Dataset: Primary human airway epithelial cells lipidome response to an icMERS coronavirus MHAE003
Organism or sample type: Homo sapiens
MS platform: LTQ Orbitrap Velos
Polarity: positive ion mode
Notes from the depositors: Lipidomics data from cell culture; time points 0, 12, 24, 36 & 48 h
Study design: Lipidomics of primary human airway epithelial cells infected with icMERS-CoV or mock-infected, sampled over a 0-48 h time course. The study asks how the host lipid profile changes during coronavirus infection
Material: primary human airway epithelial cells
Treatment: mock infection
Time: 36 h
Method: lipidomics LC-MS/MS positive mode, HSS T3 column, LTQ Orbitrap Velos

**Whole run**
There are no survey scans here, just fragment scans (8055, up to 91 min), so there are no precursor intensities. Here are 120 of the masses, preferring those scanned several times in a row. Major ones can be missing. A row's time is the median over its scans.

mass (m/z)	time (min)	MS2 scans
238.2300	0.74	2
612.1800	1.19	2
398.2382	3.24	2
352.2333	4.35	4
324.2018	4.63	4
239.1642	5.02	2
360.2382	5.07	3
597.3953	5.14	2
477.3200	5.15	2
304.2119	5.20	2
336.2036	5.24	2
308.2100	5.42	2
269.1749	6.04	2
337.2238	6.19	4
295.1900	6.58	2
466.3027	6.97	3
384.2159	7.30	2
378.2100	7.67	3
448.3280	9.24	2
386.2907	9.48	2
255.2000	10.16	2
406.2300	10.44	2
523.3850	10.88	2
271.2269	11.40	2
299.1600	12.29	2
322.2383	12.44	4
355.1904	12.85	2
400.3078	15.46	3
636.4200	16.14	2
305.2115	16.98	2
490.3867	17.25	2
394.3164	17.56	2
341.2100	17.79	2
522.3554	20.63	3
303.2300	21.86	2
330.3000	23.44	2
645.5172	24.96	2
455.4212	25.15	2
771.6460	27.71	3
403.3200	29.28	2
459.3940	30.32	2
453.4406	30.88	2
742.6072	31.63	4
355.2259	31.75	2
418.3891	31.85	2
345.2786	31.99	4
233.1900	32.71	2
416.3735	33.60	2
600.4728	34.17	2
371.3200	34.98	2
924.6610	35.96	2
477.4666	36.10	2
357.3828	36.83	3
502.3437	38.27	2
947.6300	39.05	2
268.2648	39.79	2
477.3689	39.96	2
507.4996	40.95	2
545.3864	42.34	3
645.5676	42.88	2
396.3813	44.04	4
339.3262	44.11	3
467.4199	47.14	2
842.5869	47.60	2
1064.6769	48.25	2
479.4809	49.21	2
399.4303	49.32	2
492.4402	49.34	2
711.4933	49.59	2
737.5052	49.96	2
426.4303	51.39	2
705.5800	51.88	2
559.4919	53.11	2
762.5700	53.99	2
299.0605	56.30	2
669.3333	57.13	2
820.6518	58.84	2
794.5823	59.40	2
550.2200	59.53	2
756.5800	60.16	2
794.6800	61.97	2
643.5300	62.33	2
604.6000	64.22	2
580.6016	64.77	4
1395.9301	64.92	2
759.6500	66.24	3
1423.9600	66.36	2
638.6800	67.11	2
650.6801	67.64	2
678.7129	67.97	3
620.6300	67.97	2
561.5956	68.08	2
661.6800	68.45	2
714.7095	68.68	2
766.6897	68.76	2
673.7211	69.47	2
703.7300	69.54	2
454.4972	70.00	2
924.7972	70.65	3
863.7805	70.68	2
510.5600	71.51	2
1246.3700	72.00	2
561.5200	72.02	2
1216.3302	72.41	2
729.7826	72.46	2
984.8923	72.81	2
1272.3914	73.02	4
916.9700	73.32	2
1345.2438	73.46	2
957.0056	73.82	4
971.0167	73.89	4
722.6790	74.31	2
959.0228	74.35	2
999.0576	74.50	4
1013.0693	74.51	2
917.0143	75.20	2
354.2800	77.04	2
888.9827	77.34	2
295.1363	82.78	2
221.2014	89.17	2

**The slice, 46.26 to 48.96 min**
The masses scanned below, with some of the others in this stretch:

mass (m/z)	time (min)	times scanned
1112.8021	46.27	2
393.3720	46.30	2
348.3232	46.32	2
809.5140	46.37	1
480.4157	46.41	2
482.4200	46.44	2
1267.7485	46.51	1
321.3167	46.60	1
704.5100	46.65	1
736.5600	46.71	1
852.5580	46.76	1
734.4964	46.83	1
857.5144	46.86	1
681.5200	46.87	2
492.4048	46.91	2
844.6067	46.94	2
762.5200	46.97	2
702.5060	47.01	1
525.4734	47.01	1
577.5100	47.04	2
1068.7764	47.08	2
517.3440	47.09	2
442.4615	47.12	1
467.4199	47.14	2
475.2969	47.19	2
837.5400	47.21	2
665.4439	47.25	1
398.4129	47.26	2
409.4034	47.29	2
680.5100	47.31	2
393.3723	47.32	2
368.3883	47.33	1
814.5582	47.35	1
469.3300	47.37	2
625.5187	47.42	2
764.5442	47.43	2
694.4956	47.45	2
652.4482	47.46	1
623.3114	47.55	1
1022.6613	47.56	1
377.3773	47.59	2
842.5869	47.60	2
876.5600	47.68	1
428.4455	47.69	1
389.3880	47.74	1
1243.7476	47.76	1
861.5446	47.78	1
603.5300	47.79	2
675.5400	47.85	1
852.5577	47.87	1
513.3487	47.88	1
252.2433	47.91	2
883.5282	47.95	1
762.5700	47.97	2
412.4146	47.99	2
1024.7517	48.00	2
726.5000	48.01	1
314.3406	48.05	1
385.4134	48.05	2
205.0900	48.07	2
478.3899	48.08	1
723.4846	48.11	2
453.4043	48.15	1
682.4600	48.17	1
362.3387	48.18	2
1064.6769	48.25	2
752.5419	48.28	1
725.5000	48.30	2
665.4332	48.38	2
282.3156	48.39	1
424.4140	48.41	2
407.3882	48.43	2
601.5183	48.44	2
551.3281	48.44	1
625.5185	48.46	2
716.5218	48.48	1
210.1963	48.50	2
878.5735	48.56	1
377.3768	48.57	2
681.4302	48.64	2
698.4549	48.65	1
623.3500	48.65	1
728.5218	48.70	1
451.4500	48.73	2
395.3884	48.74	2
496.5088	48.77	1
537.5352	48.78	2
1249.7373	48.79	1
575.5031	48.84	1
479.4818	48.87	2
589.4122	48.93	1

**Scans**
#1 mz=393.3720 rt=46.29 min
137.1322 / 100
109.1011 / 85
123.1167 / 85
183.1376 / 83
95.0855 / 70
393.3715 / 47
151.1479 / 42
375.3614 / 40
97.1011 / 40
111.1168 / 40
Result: Ion formula probably C26H49O2+.
Peak assignments: 95.0855 = C7H11+; 97.1011 = C7H13+; 109.1011 = C8H13+; 111.1168 = C8H15+; 123.1167 = C9H15+; 137.1322 = C10H17+; 151.1479 = C11H19+; 183.1376 = C11H19O2+; 375.3614 = C26H47O+ (H2O lost); 393.3715 = precursor

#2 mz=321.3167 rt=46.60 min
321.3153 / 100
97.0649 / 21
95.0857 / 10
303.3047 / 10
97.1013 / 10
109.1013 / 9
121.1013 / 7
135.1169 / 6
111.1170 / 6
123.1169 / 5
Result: Ion formula C22H41O+; adduct and structure open.
Peak assignments: 95.0857 = C7H11+; 97.0649 = C6H9O+; 97.1013 = C7H13+; 109.1013 = C8H13+; 111.1170 = C8H15+; 121.1013 = C9H13+; 123.1169 = C9H15+; 135.1169 = C10H15+; 303.3047 = C22H39+ (H2O lost); 321.3153 = precursor

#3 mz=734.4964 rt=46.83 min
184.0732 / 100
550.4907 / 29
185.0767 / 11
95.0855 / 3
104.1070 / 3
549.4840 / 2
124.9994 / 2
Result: Ion C38H73NO10P+, likely [M+H]+ of C38H72NO10P; structure open.
Peak assignments: 184.0732 = C5H15NO4P+

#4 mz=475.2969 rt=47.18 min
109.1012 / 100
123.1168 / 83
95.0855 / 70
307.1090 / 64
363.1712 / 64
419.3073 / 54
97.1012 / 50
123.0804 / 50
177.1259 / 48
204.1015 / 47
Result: Ion formula probably C28H44O4P+. The call may need more than this one scan.
Chance of each structure for C28H43O4P [M+H]+: bis(2,4-ditert-butylphenyl) hydrogen phosphate, CC(C)(C)c1ccc(OP(=O)(O)Oc2ccc(C(C)(C)C)cc2C(C)(C)C)c(C(C)(C)C)c1, p=0.19; bis(3,5-ditert-butyl-4-hydroxyphenyl)phosphinic acid, CC(C)(C)c1cc(P(=O)(O)c2cc(C(C)(C)C)c(O)c(C(C)(C)C)c2)cc(C(C)(C)C)c1O, p=0.03; CC(C)(C)c1cc(-c2cc(C(C)(C)C)cc(C(C)(C)C)c2OP(O)O)c(O)c(C(C)(C)C)c1, p=0.03; bis(3,5-ditert-butylphenyl) hydrogen phosphate, CC(C)(C)c1cc(OP(=O)(O)Oc2cc(C(C)(C)C)cc(C(C)(C)C)c2)cc(C(C)(C)C)c1, p=0.03; other, p=0.72
Peak assignments: 95.0855 = C7H11+; 97.1012 = C7H13+; 109.1012 = C8H13+; 123.0804 = C8H11O+; 123.1168 = C9H15+; 307.1090 = C16H20O4P+; 363.1712 = C20H28O4P+

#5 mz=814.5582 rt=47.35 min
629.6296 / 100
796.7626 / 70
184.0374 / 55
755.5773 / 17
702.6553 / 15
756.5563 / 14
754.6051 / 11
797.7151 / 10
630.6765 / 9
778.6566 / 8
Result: Ion formula probably C44H81NO10P+. Much of the strong signal is not assigned to this ion.

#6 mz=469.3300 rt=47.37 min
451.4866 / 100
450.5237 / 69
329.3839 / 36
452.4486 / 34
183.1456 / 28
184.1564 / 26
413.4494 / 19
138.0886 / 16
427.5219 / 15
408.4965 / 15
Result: Ion formula probably C30H45O4+. A better scan would help confirm this.

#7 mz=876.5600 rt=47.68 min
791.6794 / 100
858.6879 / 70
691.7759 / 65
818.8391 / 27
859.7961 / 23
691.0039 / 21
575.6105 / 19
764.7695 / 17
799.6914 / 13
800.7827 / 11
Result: Ion formula probably C45H83NO13P+. Much of the strong signal is not assigned to this ion.

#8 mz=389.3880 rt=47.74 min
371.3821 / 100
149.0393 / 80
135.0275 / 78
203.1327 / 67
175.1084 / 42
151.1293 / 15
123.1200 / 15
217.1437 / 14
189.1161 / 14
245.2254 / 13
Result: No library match. No confident formula.

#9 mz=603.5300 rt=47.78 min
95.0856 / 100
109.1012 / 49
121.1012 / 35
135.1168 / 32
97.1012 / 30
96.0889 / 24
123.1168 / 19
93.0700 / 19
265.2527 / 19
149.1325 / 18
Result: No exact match. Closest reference: DG 34:1 ([M+H-H2O]+ 577.5190), shifted by +26.0157 (+C2H2). 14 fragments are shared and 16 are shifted. Ion formula C39H71O4+. Treat the relationship as a lead only.
Peak assignments: 93.0700 = C7H9+; 95.0856 = C7H11+; 97.1012 = C7H13+; 109.1012 = C8H13+; 121.1012 = C9H13+; 123.1168 = C9H15+; 135.1168 = C10H15+; 149.1325 = C11H17+; 265.2527 = C18H33O+

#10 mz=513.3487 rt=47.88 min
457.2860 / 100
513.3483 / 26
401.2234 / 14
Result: Ion formula probably C32H50O3P+.
Chance of each structure for C32H49O3P [M+H]+: CC(C)COp1oc2c(C(C)(C)C)cc(C(C)(C)C)cc2c2cc(C(C)(C)C)cc(C(C)(C)C)c2o1, p=0.12; CCCCOp1oc2c(C(C)(C)C)cc(C(C)(C)C)cc2c2cc(C(C)(C)C)cc(C(C)(C)C)c2o1 (in silico), p=0.08; CC(C)COp1oc2c(CC(C)C)cc(CC(C)C)cc2c2cc(CC(C)C)cc(CC(C)C)c2o1, p=0.04; other, p=0.76
Peak assignments: 401.2234 = C24H34O3P+; 457.2860 = C28H42O3P+ (C4H8 lost); 513.3483 = precursor

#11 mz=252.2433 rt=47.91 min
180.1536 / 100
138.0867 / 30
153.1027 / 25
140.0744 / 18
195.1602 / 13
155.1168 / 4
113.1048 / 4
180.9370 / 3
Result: Ion formula C15H30N3+; adduct and structure open. A better scan would help confirm this. Much of the strong signal is not assigned to this ion.

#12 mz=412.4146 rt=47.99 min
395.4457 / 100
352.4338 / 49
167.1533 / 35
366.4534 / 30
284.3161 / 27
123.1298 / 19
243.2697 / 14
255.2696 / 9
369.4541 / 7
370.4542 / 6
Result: Ion formula C26H54NO2+; adduct and structure open. A better scan would help confirm this. Much of the strong signal is not assigned to this ion.

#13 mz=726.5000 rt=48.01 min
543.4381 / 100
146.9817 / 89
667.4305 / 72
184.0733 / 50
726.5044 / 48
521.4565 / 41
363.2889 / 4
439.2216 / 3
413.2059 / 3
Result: Ion C38H74NNaO8P+, likely [M+Na]+ of C38H74NO8P; structure open.
Peak assignments: 146.9817 = C2H5NaO4P+; 667.4305 = C35H65NaO8P+ (C3H9N lost); 726.5044 = precursor

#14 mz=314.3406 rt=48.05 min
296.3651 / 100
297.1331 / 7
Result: Ion formula probably C20H44NO+.

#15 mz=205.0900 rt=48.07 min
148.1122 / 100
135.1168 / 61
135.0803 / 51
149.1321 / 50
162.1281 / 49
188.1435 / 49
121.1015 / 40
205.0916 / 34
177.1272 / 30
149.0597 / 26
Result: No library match. No confident formula.

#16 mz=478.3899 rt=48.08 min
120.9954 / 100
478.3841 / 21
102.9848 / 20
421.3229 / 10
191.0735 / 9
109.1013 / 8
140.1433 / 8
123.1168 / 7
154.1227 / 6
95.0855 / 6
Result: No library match. No confident formula. Low-mass fragments fit 140.1433 C9H18N+, 123.1168 C9H15+, 109.1013 C8H13+, 95.0855 C7H11+.

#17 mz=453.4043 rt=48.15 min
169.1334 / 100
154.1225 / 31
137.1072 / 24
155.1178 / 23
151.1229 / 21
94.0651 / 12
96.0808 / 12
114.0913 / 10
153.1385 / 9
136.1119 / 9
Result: Ion C27H53N2O3+, likely [M+H]+ of C27H52N2O3; structure open. Class: Fatty Acyls.
Peak assignments: 94.0651 = C6H8N+; 96.0808 = C6H10N+; 114.0913 = C6H12NO+; 136.1119 = C9H14N+; 137.1072 = C8H13N2+; 151.1229 = C9H15N2+; 153.1385 = C9H17N2+; 154.1225 = C9H16NO+; 155.1178 = C8H15N2O+; 169.1334 = C9H17N2O+

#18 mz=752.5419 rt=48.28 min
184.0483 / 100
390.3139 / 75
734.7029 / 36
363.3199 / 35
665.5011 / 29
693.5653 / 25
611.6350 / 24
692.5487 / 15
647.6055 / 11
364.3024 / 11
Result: Ion formula probably C39H79NO10P+.

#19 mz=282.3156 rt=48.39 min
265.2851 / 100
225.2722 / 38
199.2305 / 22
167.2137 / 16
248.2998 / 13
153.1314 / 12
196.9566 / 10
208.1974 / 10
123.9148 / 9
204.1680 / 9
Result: Ion formula probably C19H40N+.

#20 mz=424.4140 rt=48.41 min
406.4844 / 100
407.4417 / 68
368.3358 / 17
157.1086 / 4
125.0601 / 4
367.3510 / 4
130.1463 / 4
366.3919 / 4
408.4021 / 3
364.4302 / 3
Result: Ion formula C27H54NO2+; adduct and structure open. A better scan would help confirm this. Much of the strong signal is not assigned to this ion.

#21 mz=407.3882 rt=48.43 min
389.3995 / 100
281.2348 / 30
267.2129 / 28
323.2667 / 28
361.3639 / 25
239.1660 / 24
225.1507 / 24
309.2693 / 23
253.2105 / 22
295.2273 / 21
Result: Ion formula C27H51O2+; adduct and structure open. A better scan would help confirm this. Much of the strong signal is not assigned to this ion.

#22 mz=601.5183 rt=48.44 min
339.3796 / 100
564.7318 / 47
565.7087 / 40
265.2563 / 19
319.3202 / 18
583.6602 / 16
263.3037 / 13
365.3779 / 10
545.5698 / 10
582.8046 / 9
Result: Ion formula probably C39H69O4+. Much of the strong signal is not assigned to this ion.

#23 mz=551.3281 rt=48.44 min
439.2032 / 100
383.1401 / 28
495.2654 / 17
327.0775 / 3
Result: [M+H]+ of C34H47O4P; a weak lead is bis(2,4-ditert-butylphenyl) phenyl phosphate, CC(C)(C)c1ccc(OP(=O)(Oc2ccccc2)Oc2ccc(C(C)(C)C)cc2C(C)(C)C)c(C(C)(C)C)c1 or something close to it.
Chance of each structure for C34H47O4P [M+H]+: bis(2,4-ditert-butylphenyl) phenyl phosphate, CC(C)(C)c1ccc(OP(=O)(Oc2ccccc2)Oc2ccc(C(C)(C)C)cc2C(C)(C)C)c(C(C)(C)C)c1, p=0.34; other, p=0.66
Peak assignments: 383.1401 = C22H24O4P+; 439.2032 = C26H32O4P+; 495.2654 = C30H40O4P+ (C4H8 lost)

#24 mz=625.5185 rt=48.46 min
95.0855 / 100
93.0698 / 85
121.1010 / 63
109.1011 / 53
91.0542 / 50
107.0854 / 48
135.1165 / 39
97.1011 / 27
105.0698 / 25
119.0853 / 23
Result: Ion formula probably C41H69O4+.
Peak assignments: 91.0542 = C7H7+; 93.0698 = C7H9+; 95.0855 = C7H11+; 97.1011 = C7H13+; 105.0698 = C8H9+; 107.0854 = C8H11+; 109.1011 = C8H13+; 119.0853 = C9H11+; 121.1010 = C9H13+; 135.1165 = C10H15+

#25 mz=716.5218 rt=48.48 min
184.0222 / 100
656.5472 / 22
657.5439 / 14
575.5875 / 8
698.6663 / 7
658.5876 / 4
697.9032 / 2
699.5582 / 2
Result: Ion formula probably C39H75NO8P+.

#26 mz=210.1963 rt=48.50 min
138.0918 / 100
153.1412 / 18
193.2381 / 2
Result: Ion formula C12H24N3+; adduct and structure open. A better scan would help confirm this. Much of the strong signal is not assigned to this ion.

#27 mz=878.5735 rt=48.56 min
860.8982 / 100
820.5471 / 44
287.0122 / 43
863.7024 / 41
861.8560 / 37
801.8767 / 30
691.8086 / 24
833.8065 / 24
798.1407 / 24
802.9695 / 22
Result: Ion formula probably C45H85NO13P+. Much of the strong signal is not assigned to this ion.

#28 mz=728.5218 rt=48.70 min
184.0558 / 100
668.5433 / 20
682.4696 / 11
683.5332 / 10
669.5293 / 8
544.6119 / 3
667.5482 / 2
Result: Ion formula probably C40H75NO8P+. A better scan would help confirm this. Much of the strong signal is not assigned to this ion.

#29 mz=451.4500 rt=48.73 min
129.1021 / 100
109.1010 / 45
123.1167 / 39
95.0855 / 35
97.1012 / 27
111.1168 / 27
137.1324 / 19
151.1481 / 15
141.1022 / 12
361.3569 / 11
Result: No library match. No confident formula. Low-mass fragments fit 151.1481 C11H19+, 137.1324 C10H17+, 123.1167 C9H15+, 111.1168 C8H15+, 109.1010 C8H13+, 97.1012 C7H13+, 95.0855 C7H11+.

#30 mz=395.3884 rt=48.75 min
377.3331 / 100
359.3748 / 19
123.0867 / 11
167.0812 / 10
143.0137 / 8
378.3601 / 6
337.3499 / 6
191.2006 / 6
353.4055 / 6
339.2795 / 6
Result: Ion formula C26H51O2+; adduct and structure open. A better scan would help confirm this. Much of the strong signal is not assigned to this ion.

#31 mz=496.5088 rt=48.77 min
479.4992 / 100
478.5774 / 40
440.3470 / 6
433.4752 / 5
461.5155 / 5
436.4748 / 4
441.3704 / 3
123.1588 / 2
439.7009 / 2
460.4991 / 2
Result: Ion formula probably C32H66NO2+. Much of the strong signal is not assigned to this ion.

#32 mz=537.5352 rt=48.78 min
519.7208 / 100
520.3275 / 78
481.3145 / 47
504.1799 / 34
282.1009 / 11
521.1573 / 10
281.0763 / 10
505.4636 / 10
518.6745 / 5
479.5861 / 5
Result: Ion formula probably C34H69N2O2+. A better scan would help confirm this. Much of the strong signal is not assigned to this ion.

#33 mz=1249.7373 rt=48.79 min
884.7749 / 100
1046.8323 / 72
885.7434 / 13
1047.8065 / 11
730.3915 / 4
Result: [M+Na]+ of C60H110N2O23; a weak lead is CCCCCCCCCCCCCC=CC(O)C(COC1OC(CO)C(OC2OC(CO)C(OC3OC(CO)C(O)C(O)C3NC(C)=O)C(OC3OC(CO)C(O)C(O)C3O)C2O)C(O)C1O)NC(=O)CCCCCCCCCCCCCCC or something close to it. Class: Sphingolipids. A better scan would help confirm this.
Peak assignments: 884.7749 = C56H102NO6+

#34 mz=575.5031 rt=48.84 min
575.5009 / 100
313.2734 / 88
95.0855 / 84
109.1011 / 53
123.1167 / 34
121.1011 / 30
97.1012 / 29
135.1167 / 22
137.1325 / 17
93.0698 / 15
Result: Ion C37H67O4+, likely [M+H-H2O]+ of C37H68O5; structure open.
Peak assignments: 93.0698 = C7H9+; 95.0855 = C7H11+; 97.1012 = C7H13+; 109.1011 = C8H13+; 121.1011 = C9H13+; 123.1167 = C9H15+; 135.1167 = C10H15+; 137.1325 = C10H17+; 313.2734 = C19H37O3+; 575.5009 = precursor

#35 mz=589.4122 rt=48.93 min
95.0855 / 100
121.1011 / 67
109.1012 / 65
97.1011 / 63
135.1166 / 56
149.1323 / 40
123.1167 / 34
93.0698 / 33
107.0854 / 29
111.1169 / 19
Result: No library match. Tentative formulas, best first: C35H57O7+ 0.18; C32H61O7S+ 0.15. Low-mass fragments fit 149.1323 C11H17+, 135.1166 C10H15+, 123.1167 C9H15+, 121.1011 C9H13+, 111.1169 C8H15+, 109.1012 C8H13+, 107.0854 C8H11+, 97.1011 C7H13+, 95.0855 C7H11+, 93.0698 C7H9+.

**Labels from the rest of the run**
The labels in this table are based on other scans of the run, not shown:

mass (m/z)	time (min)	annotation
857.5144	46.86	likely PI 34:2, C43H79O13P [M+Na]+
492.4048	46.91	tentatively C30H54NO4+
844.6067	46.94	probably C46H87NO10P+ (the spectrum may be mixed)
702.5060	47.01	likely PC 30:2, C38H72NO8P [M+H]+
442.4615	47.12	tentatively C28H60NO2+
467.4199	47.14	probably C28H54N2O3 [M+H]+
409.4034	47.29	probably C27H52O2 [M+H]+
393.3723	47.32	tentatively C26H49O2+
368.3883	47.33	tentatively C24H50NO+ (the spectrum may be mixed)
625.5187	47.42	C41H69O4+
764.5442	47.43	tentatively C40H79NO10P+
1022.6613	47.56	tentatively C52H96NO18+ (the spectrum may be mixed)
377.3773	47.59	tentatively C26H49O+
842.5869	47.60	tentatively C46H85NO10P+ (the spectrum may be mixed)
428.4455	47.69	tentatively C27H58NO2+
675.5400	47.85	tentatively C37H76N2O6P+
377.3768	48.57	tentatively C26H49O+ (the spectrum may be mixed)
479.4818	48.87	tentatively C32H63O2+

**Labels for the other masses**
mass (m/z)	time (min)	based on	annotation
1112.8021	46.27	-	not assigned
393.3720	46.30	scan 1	tentatively C26H49O2+
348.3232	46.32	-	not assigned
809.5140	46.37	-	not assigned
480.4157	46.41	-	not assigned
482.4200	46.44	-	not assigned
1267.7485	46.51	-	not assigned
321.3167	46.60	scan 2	C22H41O+
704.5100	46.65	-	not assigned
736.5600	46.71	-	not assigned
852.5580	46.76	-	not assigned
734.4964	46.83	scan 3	probably C38H72NO10P [M+H]+
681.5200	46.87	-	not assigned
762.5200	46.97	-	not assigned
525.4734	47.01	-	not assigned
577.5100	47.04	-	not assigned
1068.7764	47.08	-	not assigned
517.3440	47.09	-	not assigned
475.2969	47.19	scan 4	tentatively C28H44O4P+
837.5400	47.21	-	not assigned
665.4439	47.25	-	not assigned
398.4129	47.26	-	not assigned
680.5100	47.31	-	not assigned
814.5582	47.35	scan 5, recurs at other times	tentatively C44H81NO10P+ (the spectrum may be mixed) (perhaps background, or a peak's tail)
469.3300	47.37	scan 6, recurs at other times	tentatively C30H45O4+ (perhaps background, or a peak's tail)
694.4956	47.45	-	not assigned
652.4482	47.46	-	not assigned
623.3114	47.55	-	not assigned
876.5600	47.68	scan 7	tentatively C45H83NO13P+ (the spectrum may be mixed)
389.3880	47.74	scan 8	not assigned
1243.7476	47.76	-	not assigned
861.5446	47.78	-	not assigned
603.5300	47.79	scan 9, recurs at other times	C39H71O4+ (perhaps background, or a peak's tail)
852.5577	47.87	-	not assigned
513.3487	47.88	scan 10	tentatively C32H50O3P+
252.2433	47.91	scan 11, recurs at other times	probably C15H30N3+ (the spectrum may be mixed) (perhaps background, or a peak's tail)
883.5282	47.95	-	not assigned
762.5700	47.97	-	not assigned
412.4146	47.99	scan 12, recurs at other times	probably C26H54NO2+ (the spectrum may be mixed) (perhaps background, or a peak's tail)
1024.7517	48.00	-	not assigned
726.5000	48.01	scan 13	probably C38H74NO8P [M+Na]+
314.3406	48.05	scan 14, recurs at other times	tentatively C20H44NO+ (perhaps background, or a peak's tail)
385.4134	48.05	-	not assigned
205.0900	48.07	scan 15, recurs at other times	not assigned (perhaps background, or a peak's tail)
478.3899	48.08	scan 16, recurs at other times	not assigned (perhaps background, or a peak's tail)
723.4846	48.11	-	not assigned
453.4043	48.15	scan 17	probably C27H52N2O3 [M+H]+
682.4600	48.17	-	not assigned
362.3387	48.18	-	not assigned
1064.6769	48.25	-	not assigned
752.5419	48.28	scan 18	tentatively C39H79NO10P+
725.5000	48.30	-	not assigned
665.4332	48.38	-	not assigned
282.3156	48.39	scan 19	tentatively C19H40N+
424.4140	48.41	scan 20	probably C27H54NO2+ (the spectrum may be mixed)
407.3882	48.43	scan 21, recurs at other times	probably C27H51O2+ (the spectrum may be mixed) (perhaps background, or a peak's tail)
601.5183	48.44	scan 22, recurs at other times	tentatively C39H69O4+ (the spectrum may be mixed) (perhaps background, or a peak's tail)
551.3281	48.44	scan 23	tentatively bis(2,4-ditert-butylphenyl) phenyl phosphate or an isomer, C34H47O4P [M+H]+, usually a lab contaminant
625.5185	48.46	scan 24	tentatively C41H69O4+
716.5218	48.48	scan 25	tentatively C39H75NO8P+
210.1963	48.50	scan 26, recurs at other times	probably C12H24N3+ (the spectrum may be mixed) (perhaps background, or a peak's tail)
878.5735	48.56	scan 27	tentatively C45H85NO13P+ (the spectrum may be mixed)
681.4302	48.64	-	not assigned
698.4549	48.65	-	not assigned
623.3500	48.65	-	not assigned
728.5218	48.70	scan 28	tentatively C40H75NO8P+ (the spectrum may be mixed)
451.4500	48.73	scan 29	not assigned
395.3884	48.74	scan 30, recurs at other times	probably C26H51O2+ (the spectrum may be mixed) (perhaps background, or a peak's tail)
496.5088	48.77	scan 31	tentatively C32H66NO2+ (the spectrum may be mixed)
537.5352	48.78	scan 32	tentatively C34H69N2O2+ (the spectrum may be mixed)
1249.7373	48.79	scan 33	tentatively CCCCCCCCCCCCCC=CC(O)C(COC1OC(CO)C(OC2OC(CO)C(OC3OC(CO)C(O)C(O)C3NC(C)=O)C(OC3OC(CO)C(O)C(O)C3O)C2O)C(O)C1O)NC(=O)CCCCCCCCCCCCCCC or an isomer, C60H110N2O23 [M+Na]+
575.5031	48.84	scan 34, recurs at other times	probably C37H68O5 [M+H-H2O]+ (perhaps background, or a peak's tail)
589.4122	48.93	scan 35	not assigned